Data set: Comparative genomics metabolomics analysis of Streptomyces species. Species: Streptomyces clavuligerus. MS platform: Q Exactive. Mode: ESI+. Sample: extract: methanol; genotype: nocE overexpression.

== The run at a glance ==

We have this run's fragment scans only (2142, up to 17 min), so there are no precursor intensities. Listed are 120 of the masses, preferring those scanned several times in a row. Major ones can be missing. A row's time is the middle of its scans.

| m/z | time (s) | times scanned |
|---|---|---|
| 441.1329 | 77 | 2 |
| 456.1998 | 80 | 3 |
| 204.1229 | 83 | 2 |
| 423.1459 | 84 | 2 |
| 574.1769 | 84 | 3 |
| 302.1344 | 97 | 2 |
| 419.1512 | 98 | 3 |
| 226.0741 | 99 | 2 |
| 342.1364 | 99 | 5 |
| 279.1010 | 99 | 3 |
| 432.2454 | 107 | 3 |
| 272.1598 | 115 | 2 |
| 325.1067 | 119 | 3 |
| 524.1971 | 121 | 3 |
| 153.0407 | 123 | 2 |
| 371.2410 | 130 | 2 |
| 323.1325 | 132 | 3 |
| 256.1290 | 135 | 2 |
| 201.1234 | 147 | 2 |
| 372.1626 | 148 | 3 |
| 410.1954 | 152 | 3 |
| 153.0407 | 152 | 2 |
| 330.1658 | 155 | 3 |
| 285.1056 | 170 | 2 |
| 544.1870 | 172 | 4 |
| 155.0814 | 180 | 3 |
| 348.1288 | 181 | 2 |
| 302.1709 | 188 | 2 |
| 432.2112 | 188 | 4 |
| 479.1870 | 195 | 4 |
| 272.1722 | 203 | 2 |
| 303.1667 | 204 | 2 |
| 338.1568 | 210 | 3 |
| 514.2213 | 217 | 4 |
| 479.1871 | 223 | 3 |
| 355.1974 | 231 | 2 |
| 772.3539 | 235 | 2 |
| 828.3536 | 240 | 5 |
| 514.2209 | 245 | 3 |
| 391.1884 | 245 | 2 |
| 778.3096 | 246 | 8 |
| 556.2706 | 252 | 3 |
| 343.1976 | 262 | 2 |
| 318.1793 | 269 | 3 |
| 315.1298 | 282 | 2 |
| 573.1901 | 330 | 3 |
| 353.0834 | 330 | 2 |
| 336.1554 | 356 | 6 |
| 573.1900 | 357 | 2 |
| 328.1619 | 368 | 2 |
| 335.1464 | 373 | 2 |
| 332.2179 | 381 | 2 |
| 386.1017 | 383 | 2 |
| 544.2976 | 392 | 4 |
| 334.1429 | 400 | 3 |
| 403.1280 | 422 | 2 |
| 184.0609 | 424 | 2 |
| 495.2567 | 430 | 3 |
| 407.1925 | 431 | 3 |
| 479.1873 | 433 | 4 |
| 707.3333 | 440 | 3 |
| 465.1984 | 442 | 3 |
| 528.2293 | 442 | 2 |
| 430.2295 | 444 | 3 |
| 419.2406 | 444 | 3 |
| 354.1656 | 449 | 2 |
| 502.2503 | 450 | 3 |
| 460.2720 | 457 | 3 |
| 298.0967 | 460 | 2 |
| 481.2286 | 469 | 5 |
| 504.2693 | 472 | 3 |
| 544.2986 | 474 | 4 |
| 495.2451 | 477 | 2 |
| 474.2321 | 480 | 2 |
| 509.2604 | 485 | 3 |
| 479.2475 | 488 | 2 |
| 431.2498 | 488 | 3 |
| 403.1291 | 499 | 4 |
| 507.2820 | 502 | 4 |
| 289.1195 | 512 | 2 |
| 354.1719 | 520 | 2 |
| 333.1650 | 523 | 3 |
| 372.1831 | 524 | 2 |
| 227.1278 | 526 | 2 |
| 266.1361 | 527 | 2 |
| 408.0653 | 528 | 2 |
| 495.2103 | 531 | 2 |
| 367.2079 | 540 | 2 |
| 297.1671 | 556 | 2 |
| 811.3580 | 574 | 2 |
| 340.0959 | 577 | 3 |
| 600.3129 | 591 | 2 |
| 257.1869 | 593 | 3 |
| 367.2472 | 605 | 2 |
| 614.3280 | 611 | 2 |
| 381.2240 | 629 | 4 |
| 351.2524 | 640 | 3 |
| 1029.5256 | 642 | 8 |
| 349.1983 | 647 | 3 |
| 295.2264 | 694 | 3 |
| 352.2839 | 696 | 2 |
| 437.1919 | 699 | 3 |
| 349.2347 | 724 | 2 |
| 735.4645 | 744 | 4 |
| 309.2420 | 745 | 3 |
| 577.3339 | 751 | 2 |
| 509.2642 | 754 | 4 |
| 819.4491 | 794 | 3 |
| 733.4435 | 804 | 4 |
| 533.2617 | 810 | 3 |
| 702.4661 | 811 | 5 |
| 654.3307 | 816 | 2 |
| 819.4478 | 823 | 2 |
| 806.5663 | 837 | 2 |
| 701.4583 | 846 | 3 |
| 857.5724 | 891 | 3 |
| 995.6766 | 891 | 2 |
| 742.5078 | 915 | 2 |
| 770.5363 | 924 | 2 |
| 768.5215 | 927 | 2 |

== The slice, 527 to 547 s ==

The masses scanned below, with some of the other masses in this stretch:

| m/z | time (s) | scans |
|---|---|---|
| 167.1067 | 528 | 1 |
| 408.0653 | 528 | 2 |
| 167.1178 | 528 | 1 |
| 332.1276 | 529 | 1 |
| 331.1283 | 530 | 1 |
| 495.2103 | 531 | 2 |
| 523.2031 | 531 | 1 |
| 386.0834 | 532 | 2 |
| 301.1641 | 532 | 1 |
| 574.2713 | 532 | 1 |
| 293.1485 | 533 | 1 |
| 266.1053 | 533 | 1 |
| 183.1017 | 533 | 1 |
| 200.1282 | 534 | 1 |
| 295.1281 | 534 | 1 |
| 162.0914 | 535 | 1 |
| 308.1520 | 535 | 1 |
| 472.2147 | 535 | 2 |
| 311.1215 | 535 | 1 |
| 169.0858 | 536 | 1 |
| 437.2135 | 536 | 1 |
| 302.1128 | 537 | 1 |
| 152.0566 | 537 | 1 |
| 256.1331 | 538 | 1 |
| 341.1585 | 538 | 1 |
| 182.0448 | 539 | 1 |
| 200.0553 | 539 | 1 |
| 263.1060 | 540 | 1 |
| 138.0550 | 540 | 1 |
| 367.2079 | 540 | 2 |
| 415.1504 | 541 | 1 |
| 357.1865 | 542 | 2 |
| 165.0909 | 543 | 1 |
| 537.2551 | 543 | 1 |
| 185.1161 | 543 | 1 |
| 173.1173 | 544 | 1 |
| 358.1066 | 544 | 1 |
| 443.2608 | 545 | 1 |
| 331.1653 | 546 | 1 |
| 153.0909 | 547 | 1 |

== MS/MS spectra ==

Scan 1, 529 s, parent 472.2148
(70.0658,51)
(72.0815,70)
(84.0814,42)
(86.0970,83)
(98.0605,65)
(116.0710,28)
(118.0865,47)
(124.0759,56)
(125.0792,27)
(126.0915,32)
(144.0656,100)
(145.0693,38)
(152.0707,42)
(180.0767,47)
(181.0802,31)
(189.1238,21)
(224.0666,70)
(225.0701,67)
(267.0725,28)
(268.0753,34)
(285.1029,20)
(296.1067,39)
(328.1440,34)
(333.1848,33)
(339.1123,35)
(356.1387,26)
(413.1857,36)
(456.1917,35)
Low-mass fragments fit 152.0707 C8H10NO2+, 144.0656 C6H10NO3+, 126.0915 C7H12NO+, 124.0759 C7H10NO+, 118.0865 C5H12NO2+, 116.0710 C5H10NO2+, 98.0605 C5H8NO+, 86.0970 C5H12N+, 84.0814 C5H10N+, 72.0815 C4H10N+, 70.0658 C4H8N+.

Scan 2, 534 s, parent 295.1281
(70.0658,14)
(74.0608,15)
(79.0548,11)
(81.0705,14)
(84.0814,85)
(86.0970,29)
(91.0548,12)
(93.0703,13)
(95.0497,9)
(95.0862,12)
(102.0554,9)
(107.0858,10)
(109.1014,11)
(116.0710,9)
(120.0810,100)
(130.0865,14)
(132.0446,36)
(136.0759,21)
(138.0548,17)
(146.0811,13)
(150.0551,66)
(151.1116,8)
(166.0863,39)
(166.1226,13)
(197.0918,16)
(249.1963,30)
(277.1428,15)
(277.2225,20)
Ion formula probably C14H19N2O5+. A better scan would help confirm this. (p = 0.54).
Peak formulas, by exact mass: m/z 70.0658 C4H8N+; m/z 74.0608 C3H8NO+; m/z 79.0548 C6H7+; m/z 81.0705 C6H9+; m/z 84.0814 C5H10N+; m/z 86.0970 C5H12N+; m/z 91.0548 C7H7+; m/z 93.0703 C7H9+; m/z 95.0497 C6H7O+; m/z 95.0862 C7H11+; m/z 102.0554 C4H8NO2+ loss of C10H11NO3; m/z 107.0858 C8H11+ loss of C6H8N2O5; m/z 109.1014 C8H13+ loss of C6H6N2O5; m/z 116.0710 C5H10NO2+ loss of C9H9NO3; m/z 120.0810 C8H10N+ loss of C6H9NO5; m/z 130.0865 C6H12NO2+ loss of C8H7NO3; m/z 132.0446 C8H6NO+ loss of C6H13NO4; m/z 136.0759 C8H10NO+ loss of C6H9NO4; m/z 138.0548 C7H8NO2+ loss of C7H11NO3; m/z 146.0811 C6H12NO3+ loss of C8H7NO2; m/z 150.0551 C8H8NO2+ loss of C6H11NO3; m/z 151.1116 C10H15O+ loss of C4H4N2O4; m/z 166.0863 C9H12NO2+ loss of C5H7NO3; m/z 166.1226 C10H16NO+ loss of C4H3NO4; m/z 197.0918 C9H13N2O3+ loss of C5H6O2
Candidates for C14H18N2O5 [M+H]+, with the chance of each: Glutamylphenylalanine, NC(CCC(=O)NC(Cc1ccccc1)C(=O)O)C(=O)O, p=0.35; something else, p=0.65

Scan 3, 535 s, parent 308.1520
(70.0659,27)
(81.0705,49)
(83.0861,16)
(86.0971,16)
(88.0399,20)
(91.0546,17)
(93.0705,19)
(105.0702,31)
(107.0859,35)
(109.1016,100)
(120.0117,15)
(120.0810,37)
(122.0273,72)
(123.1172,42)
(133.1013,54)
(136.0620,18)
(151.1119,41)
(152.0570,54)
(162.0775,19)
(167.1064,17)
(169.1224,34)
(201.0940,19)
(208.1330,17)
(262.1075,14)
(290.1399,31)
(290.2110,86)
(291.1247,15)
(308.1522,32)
Low-mass fragments fit 169.1224 C10H17O2+, 162.0775 C7H8N5+, 151.1119 C10H15O+, 136.0620 C5H6N5+, 133.1013 C10H13+, 123.1172 C9H15+, 120.0810 C8H10N+, 109.1016 C8H13+, 107.0859 C8H11+, 105.0702 C8H9+, 93.0705 C7H9+, 91.0546 C7H7+, 88.0399 C3H6NO2+, 86.0971 C5H12N+, 83.0861 C6H11+, 81.0705 C6H9+.

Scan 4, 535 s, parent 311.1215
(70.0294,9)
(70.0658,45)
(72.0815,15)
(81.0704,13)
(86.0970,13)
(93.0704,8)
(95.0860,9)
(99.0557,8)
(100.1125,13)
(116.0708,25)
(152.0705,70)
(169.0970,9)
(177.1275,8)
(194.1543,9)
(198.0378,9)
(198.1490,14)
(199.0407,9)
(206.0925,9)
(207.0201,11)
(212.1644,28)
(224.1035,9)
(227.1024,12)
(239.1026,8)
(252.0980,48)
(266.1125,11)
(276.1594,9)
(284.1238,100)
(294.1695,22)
Low-mass fragments fit 152.0705 C8H10NO2+, 116.0708 C5H10NO2+, 100.1125 C6H14N+, 99.0557 C4H7N2O+, 95.0860 C7H11+, 93.0704 C7H9+, 86.0970 C5H12N+, 81.0704 C6H9+, 70.0658 C4H8N+, 70.0294 C3H4NO+.

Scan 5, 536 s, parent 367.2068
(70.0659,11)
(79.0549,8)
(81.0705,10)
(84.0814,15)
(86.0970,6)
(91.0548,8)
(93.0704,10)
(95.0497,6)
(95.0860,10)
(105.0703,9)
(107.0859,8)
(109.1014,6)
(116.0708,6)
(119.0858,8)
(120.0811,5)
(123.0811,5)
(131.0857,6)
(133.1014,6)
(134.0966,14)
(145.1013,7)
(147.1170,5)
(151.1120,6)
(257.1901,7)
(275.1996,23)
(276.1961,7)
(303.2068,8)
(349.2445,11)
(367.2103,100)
Low-mass fragments fit 151.1120 C10H15O+, 147.1170 C11H15+, 145.1013 C11H13+, 134.0966 C9H12N+, 133.1014 C10H13+, 131.0857 C10H11+, 123.0811 C8H11O+, 120.0811 C8H10N+, 119.0858 C9H11+, 116.0708 C5H10NO2+, 109.1014 C8H13+, 107.0859 C8H11+, 105.0703 C8H9+, 95.0860 C7H11+, 95.0497 C6H7O+, 93.0704 C7H9+, 91.0548 C7H7+, 86.0970 C5H12N+, 84.0814 C5H10N+, 81.0705 C6H9+, 79.0549 C6H7+.

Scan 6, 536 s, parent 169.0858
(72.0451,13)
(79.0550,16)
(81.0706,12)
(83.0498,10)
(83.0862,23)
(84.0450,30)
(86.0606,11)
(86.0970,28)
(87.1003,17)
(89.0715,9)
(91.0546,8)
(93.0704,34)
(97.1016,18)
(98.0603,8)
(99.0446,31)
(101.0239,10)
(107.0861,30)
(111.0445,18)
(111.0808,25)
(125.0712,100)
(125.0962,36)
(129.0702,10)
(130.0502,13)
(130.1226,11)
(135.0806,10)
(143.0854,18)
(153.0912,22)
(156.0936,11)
Mass differences fit CO2 to 125.0962, C5H8 to 101.0239, C3H2O3 to 83.0862. Low-mass fragments fit 135.0806 C9H11O+, 125.0962 C8H13O+, 125.0712 C6H9N2O+, 111.0808 C7H11O+, 111.0445 C6H7O2+, 107.0861 C8H11+, 101.0239 C4H5O3+, 99.0446 C5H7O2+, 98.0603 C5H8NO+, 97.1016 C7H13+, 93.0704 C7H9+, 91.0546 C7H7+, 89.0715 C3H9N2O+, 83.0862 C6H11+, 83.0498 C5H7O+, 81.0706 C6H9+.

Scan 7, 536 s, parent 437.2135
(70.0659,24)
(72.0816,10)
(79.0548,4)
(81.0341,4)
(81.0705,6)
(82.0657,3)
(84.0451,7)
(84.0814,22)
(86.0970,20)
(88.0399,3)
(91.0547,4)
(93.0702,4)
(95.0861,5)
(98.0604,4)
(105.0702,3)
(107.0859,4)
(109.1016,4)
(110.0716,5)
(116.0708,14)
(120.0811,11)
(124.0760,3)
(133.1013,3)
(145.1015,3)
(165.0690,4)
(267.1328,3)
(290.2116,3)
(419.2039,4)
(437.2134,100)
Mass differences fit H2O to 419.2039. Low-mass fragments fit 145.1015 C11H13+, 133.1013 C10H13+, 124.0760 C7H10NO+, 120.0811 C8H10N+, 116.0708 C5H10NO2+, 110.0716 C5H8N3+, 109.1016 C8H13+, 107.0859 C8H11+, 105.0702 C8H9+, 98.0604 C5H8NO+, 95.0861 C7H11+, 93.0702 C7H9+, 91.0547 C7H7+, 88.0399 C3H6NO2+, 86.0970 C5H12N+, 84.0814 C5H10N+, 84.0451 C4H6NO+, 82.0657 C5H8N+, 81.0705 C6H9+, 81.0341 C5H5O+, 79.0548 C6H7+.

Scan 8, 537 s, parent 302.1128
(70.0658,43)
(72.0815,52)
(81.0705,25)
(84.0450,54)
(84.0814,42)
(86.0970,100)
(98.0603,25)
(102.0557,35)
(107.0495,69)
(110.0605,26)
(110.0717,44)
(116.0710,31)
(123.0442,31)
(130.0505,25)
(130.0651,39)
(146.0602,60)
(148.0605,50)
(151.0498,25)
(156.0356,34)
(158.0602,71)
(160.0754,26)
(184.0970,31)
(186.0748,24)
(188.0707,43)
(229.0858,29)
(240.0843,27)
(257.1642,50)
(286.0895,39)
Ranked ion formulas (unconfirmed): C15H16N3O4+, score 0.13. Low-mass fragments fit 130.0651 C9H8N+, 130.0505 C5H8NO3+, 123.0442 C7H7O2+, 116.0710 C5H10NO2+, 110.0717 C5H8N3+, 110.0605 C6H8NO+, 107.0495 C7H7O+, 98.0603 C5H8NO+, 86.0970 C5H12N+, 84.0814 C5H10N+, 84.0450 C4H6NO+, 81.0705 C6H9+, 72.0815 C4H10N+, 70.0658 C4H8N+.

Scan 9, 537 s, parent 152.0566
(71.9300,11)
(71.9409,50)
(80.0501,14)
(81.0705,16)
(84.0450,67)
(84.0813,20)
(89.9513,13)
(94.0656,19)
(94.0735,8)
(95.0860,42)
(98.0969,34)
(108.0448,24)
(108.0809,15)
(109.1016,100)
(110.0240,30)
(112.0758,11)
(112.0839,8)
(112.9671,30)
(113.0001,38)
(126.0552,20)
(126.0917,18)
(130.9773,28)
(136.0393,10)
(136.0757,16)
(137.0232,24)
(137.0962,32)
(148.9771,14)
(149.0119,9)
Low-mass fragments fit 110.0240 C5H4NO2+, 108.0448 C6H6NO+, 94.0656 C6H8N+, 84.0450 C4H6NO+.

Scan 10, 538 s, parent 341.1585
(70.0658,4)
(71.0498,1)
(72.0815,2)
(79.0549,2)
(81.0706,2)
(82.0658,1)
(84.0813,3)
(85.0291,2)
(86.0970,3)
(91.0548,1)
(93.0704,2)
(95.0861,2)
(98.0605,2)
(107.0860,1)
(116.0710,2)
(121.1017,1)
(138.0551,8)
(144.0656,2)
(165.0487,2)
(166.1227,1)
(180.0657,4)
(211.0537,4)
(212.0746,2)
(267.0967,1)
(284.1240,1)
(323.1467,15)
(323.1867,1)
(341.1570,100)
Low-mass fragments fit 166.1227 C10H16NO+, 144.0656 C6H10NO3+, 138.0551 C7H8NO2+, 121.1017 C9H13+, 116.0710 C5H10NO2+, 107.0860 C8H11+, 98.0605 C5H8NO+, 95.0861 C7H11+, 93.0704 C7H9+, 91.0548 C7H7+, 86.0970 C5H12N+, 85.0291 C4H5O2+, 84.0813 C5H10N+, 82.0658 C5H8N+, 81.0706 C6H9+, 79.0549 C6H7+, 72.0815 C4H10N+, 71.0498 C4H7O+, 70.0658 C4H8N+.

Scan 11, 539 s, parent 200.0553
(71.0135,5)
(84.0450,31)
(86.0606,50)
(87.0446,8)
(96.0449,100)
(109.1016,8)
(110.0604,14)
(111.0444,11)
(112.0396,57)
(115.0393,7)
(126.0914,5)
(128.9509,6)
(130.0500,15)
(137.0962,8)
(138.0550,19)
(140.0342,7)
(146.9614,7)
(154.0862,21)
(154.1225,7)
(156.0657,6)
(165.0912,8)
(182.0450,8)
[M+H]+ of C8H9NO5; a weak lead is Clavulanic acid, O=C(O)C1C(=CCO)OC2CC(=O)N21 or something close to it. (p = 0.66).
Peak formulas, by exact mass: m/z 71.0135 C3H3O2+ loss of C5H7NO3; m/z 84.0450 C4H6NO+ loss of C4H4O4; m/z 86.0606 C4H8NO+ loss of C4H2O4; m/z 87.0446 C4H7O2+ loss of C4H3NO3; m/z 96.0449 C5H6NO+ loss of C3H4O4; m/z 110.0604 C6H8NO+ loss of C2H2O4; m/z 111.0444 C6H7O2+ loss of C2H3NO3; m/z 112.0396 C5H6NO2+ loss of C3H4O3; m/z 115.0393 C5H7O3+ loss of C3H3NO2; m/z 130.0500 C5H8NO3+ loss of C3H2O2; m/z 138.0550 C7H8NO2+ loss of CH2O3; m/z 140.0342 C6H6NO3+ loss of C2H4O2; m/z 156.0657 C7H10NO3+ loss of CO2; m/z 182.0450 C8H8NO4+ loss of H2O
Candidates for C8H9NO5 [M+H]+, with the chance of each: Clavulanic acid, O=C(O)C1C(=CCO)OC2CC(=O)N21, p=0.45; 2-(prop-2-ynoylamino)pentanedioic acid, C#CC(=O)NC(CCC(=O)O)C(=O)O, p=0.25; something else, p=0.30

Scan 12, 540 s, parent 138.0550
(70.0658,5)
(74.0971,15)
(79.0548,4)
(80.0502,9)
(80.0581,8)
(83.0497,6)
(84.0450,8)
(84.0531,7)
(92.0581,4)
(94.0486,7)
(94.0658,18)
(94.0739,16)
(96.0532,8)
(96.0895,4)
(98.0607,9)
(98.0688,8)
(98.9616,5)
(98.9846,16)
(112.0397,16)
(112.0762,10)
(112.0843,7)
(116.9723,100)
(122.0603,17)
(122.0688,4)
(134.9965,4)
The ion is C7H8NO2+. Possibly formed in the source. Some main peaks are unassigned, so the spectrum may be mixed.

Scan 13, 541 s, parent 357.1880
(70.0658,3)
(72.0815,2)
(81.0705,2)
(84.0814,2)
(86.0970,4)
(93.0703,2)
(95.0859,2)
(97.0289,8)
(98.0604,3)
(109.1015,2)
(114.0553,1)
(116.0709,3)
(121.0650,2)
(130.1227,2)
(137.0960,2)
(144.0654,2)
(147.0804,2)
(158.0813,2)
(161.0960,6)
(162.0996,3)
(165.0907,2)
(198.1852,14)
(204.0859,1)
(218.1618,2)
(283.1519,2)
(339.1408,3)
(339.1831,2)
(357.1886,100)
Low-mass fragments fit 161.0960 C11H13O+, 158.0813 C7H12NO3+, 144.0654 C6H10NO3+, 137.0960 C9H13O+, 130.1227 C7H16NO+, 121.0650 C8H9O+, 116.0709 C5H10NO2+, 114.0553 C5H8NO2+, 109.1015 C8H13+, 98.0604 C5H8NO+, 97.0289 C5H5O2+, 95.0859 C7H11+, 93.0703 C7H9+, 86.0970 C5H12N+, 84.0814 C5H10N+, 81.0705 C6H9+, 72.0815 C4H10N+, 70.0658 C4H8N+.

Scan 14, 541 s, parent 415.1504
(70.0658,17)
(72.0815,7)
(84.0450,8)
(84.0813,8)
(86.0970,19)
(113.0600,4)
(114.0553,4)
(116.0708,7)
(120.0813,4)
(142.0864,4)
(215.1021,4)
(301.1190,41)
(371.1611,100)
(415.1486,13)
Ion formula probably C21H23N2O7+. A better scan would help confirm this. (p = 0.53).
Peak formulas, by exact mass: m/z 70.0658 C4H8N+; m/z 72.0815 C4H10N+; m/z 84.0450 C4H6NO+; m/z 84.0813 C5H10N+; m/z 86.0970 C5H12N+; m/z 113.0600 C6H9O2+; m/z 114.0553 C5H8NO2+; m/z 116.0708 C5H10NO2+; m/z 120.0813 C8H10N+; m/z 142.0864 C7H12NO2+; m/z 215.1021 C9H15N2O4+; m/z 301.1190 C16H17N2O4+ loss of C5H6O3; m/z 371.1611 C20H23N2O5+ loss of CO2; m/z 415.1486 precursor

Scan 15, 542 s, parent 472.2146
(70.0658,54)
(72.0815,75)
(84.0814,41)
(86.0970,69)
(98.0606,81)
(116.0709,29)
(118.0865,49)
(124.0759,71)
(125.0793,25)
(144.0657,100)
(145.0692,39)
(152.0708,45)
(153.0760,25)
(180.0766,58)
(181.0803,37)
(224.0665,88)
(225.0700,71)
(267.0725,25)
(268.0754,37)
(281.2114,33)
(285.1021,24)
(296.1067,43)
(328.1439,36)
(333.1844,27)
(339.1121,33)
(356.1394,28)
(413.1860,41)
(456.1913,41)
Low-mass fragments fit 153.0760 C5H13O5+, 152.0708 C8H10NO2+, 144.0657 C6H10NO3+, 124.0759 C7H10NO+, 118.0865 C5H12NO2+, 116.0709 C5H10NO2+, 98.0606 C5H8NO+, 86.0970 C5H12N+, 84.0814 C5H10N+, 72.0815 C4H10N+.

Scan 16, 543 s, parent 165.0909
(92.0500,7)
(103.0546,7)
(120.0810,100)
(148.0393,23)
Low-mass fragments fit 120.0810 C8H10N+, 103.0546 C8H7+, 92.0500 C6H6N+.

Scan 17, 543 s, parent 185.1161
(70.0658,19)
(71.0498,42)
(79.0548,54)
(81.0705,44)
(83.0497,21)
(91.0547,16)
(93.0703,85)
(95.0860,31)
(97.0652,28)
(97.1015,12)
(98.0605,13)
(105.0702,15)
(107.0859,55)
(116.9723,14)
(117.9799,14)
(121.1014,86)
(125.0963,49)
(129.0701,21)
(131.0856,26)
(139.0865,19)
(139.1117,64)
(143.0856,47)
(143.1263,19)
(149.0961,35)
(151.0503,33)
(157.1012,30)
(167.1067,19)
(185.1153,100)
Mass differences fit 2 H2O to 149.0961, CH2O2 to 139.1117, C2H4O2 to 125.0963, CH2O2 + H2O to 121.1014. Low-mass fragments fit 139.1117 C9H15O+, 139.0865 C7H11N2O+, 125.0963 C8H13O+, 121.1014 C9H13+, 107.0859 C8H11+, 97.1015 C7H13+, 97.0652 C6H9O+, 95.0860 C7H11+, 93.0703 C7H9+, 83.0497 C5H7O+, 81.0705 C6H9+, 79.0548 C6H7+, 71.0498 C4H7O+.

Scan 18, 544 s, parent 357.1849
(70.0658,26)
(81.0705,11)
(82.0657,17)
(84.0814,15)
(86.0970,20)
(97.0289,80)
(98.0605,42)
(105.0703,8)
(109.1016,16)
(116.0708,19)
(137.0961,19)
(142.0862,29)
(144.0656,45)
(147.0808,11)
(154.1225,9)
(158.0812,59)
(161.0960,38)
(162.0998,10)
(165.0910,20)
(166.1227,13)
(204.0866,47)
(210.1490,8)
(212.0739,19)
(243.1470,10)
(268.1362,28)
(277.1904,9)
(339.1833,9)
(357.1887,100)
Low-mass fragments fit 166.1227 C10H16NO+, 161.0960 C11H13O+, 158.0812 C7H12NO3+, 154.1225 C9H16NO+, 144.0656 C6H10NO3+, 142.0862 C7H12NO2+, 137.0961 C9H13O+, 116.0708 C5H10NO2+, 109.1016 C8H13+, 105.0703 C8H9+, 98.0605 C5H8NO+, 97.0289 C5H5O2+, 86.0970 C5H12N+, 84.0814 C5H10N+, 82.0657 C5H8N+, 81.0705 C6H9+.

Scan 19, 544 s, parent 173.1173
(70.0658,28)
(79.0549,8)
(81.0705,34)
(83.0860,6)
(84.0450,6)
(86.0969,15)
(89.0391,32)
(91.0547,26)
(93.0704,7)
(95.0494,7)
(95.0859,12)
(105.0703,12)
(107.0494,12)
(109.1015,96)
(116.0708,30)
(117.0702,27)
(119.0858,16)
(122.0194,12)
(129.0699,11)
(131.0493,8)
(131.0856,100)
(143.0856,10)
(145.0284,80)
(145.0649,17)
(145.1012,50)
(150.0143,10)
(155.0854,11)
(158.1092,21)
Mass differences fit 3 H2O to 119.0858, CH2O2 + H2O to 109.1015. Low-mass fragments fit 116.0708 C5H10NO2+, 109.1015 C8H13+, 95.0859 C7H11+, 83.0860 C6H11+, 81.0705 C6H9+.

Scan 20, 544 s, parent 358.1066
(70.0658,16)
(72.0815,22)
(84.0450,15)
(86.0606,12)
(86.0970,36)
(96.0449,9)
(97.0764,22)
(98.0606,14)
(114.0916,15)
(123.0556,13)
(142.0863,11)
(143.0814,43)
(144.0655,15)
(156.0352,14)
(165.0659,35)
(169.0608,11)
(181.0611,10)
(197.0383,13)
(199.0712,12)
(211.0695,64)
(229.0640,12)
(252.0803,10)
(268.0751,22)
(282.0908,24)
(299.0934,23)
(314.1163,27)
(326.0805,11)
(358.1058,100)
Ion formula probably C14H20N3O6S+. (p = 0.58).
Peak formulas, by exact mass: m/z 70.0658 C4H8N+; m/z 72.0815 C4H10N+; m/z 84.0450 C4H6NO+; m/z 86.0606 C4H8NO+; m/z 86.0970 C5H12N+; m/z 96.0449 C5H6NO+; m/z 97.0764 C5H9N2+; m/z 98.0606 C5H8NO+; m/z 114.0916 C6H12NO+; m/z 123.0556 C6H7N2O+; m/z 142.0863 C7H12NO2+; m/z 143.0814 C6H11N2O2+; m/z 144.0655 C6H10NO3+; m/z 156.0352 C6H8N2OS+•; m/z 165.0659 C8H9N2O2+ loss of C6H11NO4S; m/z 169.0608 C7H9N2O3+ loss of C7H11NO3S; m/z 181.0611 C8H9N2O3+ loss of C6H11NO3S; m/z 197.0383 C8H9N2O2S+ loss of C6H11NO4; m/z 199.0712 C8H11N2O4+ loss of C6H9NO2S; m/z 229.0640 C9H13N2O3S+ loss of C5H7NO3; m/z 252.0803 C11H14N3O2S+ loss of C3H6O4; m/z 268.0751 C11H14N3O3S+ loss of C3H6O3; m/z 282.0908 C12H16N3O3S+ loss of C2H4O3; m/z 299.0934 C12H17N3O4S+•; m/z 326.0805 C13H16N3O5S+ loss of CH4O; m/z 358.1058 precursor
Candidates for C14H19N3O6S [M+H]+, with the chance of each: Deacetoxycephalosporin C, CC1=C(C(=O)O)N2C(=O)C(NC(=O)CCCC(N)C(=O)O)C2SC1, p=0.48; something else, p=0.52

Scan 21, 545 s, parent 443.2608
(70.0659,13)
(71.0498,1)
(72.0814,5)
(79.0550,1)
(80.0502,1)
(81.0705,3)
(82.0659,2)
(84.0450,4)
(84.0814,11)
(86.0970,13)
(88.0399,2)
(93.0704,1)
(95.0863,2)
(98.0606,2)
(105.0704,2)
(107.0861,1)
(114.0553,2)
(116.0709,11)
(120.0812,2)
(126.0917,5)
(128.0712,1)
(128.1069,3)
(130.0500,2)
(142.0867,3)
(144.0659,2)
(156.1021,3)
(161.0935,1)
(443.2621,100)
Low-mass fragments fit 156.1021 C8H14NO2+, 144.0659 C6H10NO3+, 142.0867 C7H12NO2+, 130.0500 C5H8NO3+, 128.1069 C7H14NO+, 128.0712 C6H10NO2+, 126.0917 C7H12NO+, 120.0812 C8H10N+, 116.0709 C5H10NO2+, 114.0553 C5H8NO2+, 107.0861 C8H11+, 105.0704 C8H9+, 98.0606 C5H8NO+, 93.0704 C7H9+, 88.0399 C3H6NO2+, 86.0970 C5H12N+, 84.0814 C5H10N+, 84.0450 C4H6NO+, 81.0705 C6H9+, 72.0814 C4H10N+, 71.0498 C4H7O+.

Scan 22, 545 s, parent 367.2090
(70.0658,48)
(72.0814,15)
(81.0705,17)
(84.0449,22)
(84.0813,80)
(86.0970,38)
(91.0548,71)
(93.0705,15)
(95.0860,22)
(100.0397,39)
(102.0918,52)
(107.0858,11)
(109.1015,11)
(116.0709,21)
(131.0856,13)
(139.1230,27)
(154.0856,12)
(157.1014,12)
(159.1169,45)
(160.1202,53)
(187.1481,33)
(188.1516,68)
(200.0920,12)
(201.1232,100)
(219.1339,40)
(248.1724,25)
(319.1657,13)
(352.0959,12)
Ranked ion formulas (unconfirmed): C16H27N6O4+, score 0.10. Low-mass fragments fit 159.1169 C12H15+, 157.1014 C12H13+, 139.1230 C8H15N2+, 131.0856 C10H11+, 116.0709 C5H10NO2+, 109.1015 C8H13+, 107.0858 C8H11+, 102.0918 C5H12NO+, 100.0397 C4H6NO2+, 95.0860 C7H11+, 93.0705 C7H9+, 91.0548 C7H7+, 86.0970 C5H12N+, 84.0813 C5H10N+, 84.0449 C4H6NO+, 81.0705 C6H9+, 72.0814 C4H10N+.

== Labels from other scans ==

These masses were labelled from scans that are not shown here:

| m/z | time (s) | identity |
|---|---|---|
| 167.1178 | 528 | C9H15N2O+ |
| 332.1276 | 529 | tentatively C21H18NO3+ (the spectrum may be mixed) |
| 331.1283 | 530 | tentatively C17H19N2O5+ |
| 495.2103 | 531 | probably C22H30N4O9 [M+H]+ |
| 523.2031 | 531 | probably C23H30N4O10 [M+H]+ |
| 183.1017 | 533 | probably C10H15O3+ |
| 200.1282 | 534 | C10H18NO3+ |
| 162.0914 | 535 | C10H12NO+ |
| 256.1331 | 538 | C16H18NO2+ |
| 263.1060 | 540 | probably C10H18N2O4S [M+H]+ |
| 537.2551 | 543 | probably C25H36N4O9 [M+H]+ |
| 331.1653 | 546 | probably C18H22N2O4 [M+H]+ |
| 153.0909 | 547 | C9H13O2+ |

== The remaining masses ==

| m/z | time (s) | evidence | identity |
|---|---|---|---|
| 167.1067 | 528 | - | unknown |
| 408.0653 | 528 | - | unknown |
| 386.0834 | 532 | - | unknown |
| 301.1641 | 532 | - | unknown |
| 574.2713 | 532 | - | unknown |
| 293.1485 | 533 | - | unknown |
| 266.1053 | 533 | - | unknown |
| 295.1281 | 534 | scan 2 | tentatively C14H19N2O5+ |
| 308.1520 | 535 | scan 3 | unknown |
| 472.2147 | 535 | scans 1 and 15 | unknown |
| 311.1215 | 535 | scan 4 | unknown |
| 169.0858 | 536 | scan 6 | unknown |
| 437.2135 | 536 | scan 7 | unknown |
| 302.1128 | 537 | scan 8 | unknown |
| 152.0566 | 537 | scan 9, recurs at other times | unknown (perhaps background, or a peak's tail) |
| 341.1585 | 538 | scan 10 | unknown |
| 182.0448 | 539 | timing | probably [M+H-H2O]+ of the molecule that gives 200.0553 (tentatively Clavulanic acid or an isomer) |
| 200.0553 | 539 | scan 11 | tentatively Clavulanic acid or an isomer, C8H9NO5 [M+H]+ |
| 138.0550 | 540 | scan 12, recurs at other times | probably C7H8NO2+ (the spectrum may be mixed) (perhaps background, or a peak's tail) |
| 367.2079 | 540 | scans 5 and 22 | unknown |
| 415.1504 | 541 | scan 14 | tentatively C21H23N2O7+ |
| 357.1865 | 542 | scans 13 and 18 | unknown |
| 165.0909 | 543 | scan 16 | unknown |
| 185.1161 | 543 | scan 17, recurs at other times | unknown (perhaps background, or a peak's tail) |
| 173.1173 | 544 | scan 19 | unknown |
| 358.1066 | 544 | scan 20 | tentatively C14H20N3O6S+ |
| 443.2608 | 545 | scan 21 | unknown |

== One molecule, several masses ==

- At 539 s, 2 masses probably come from one molecule, tentatively Clavulanic acid or an isomer (C8H9NO5): 200.0553 [M+H]+ and 182.0448 [M+H-H2O]+.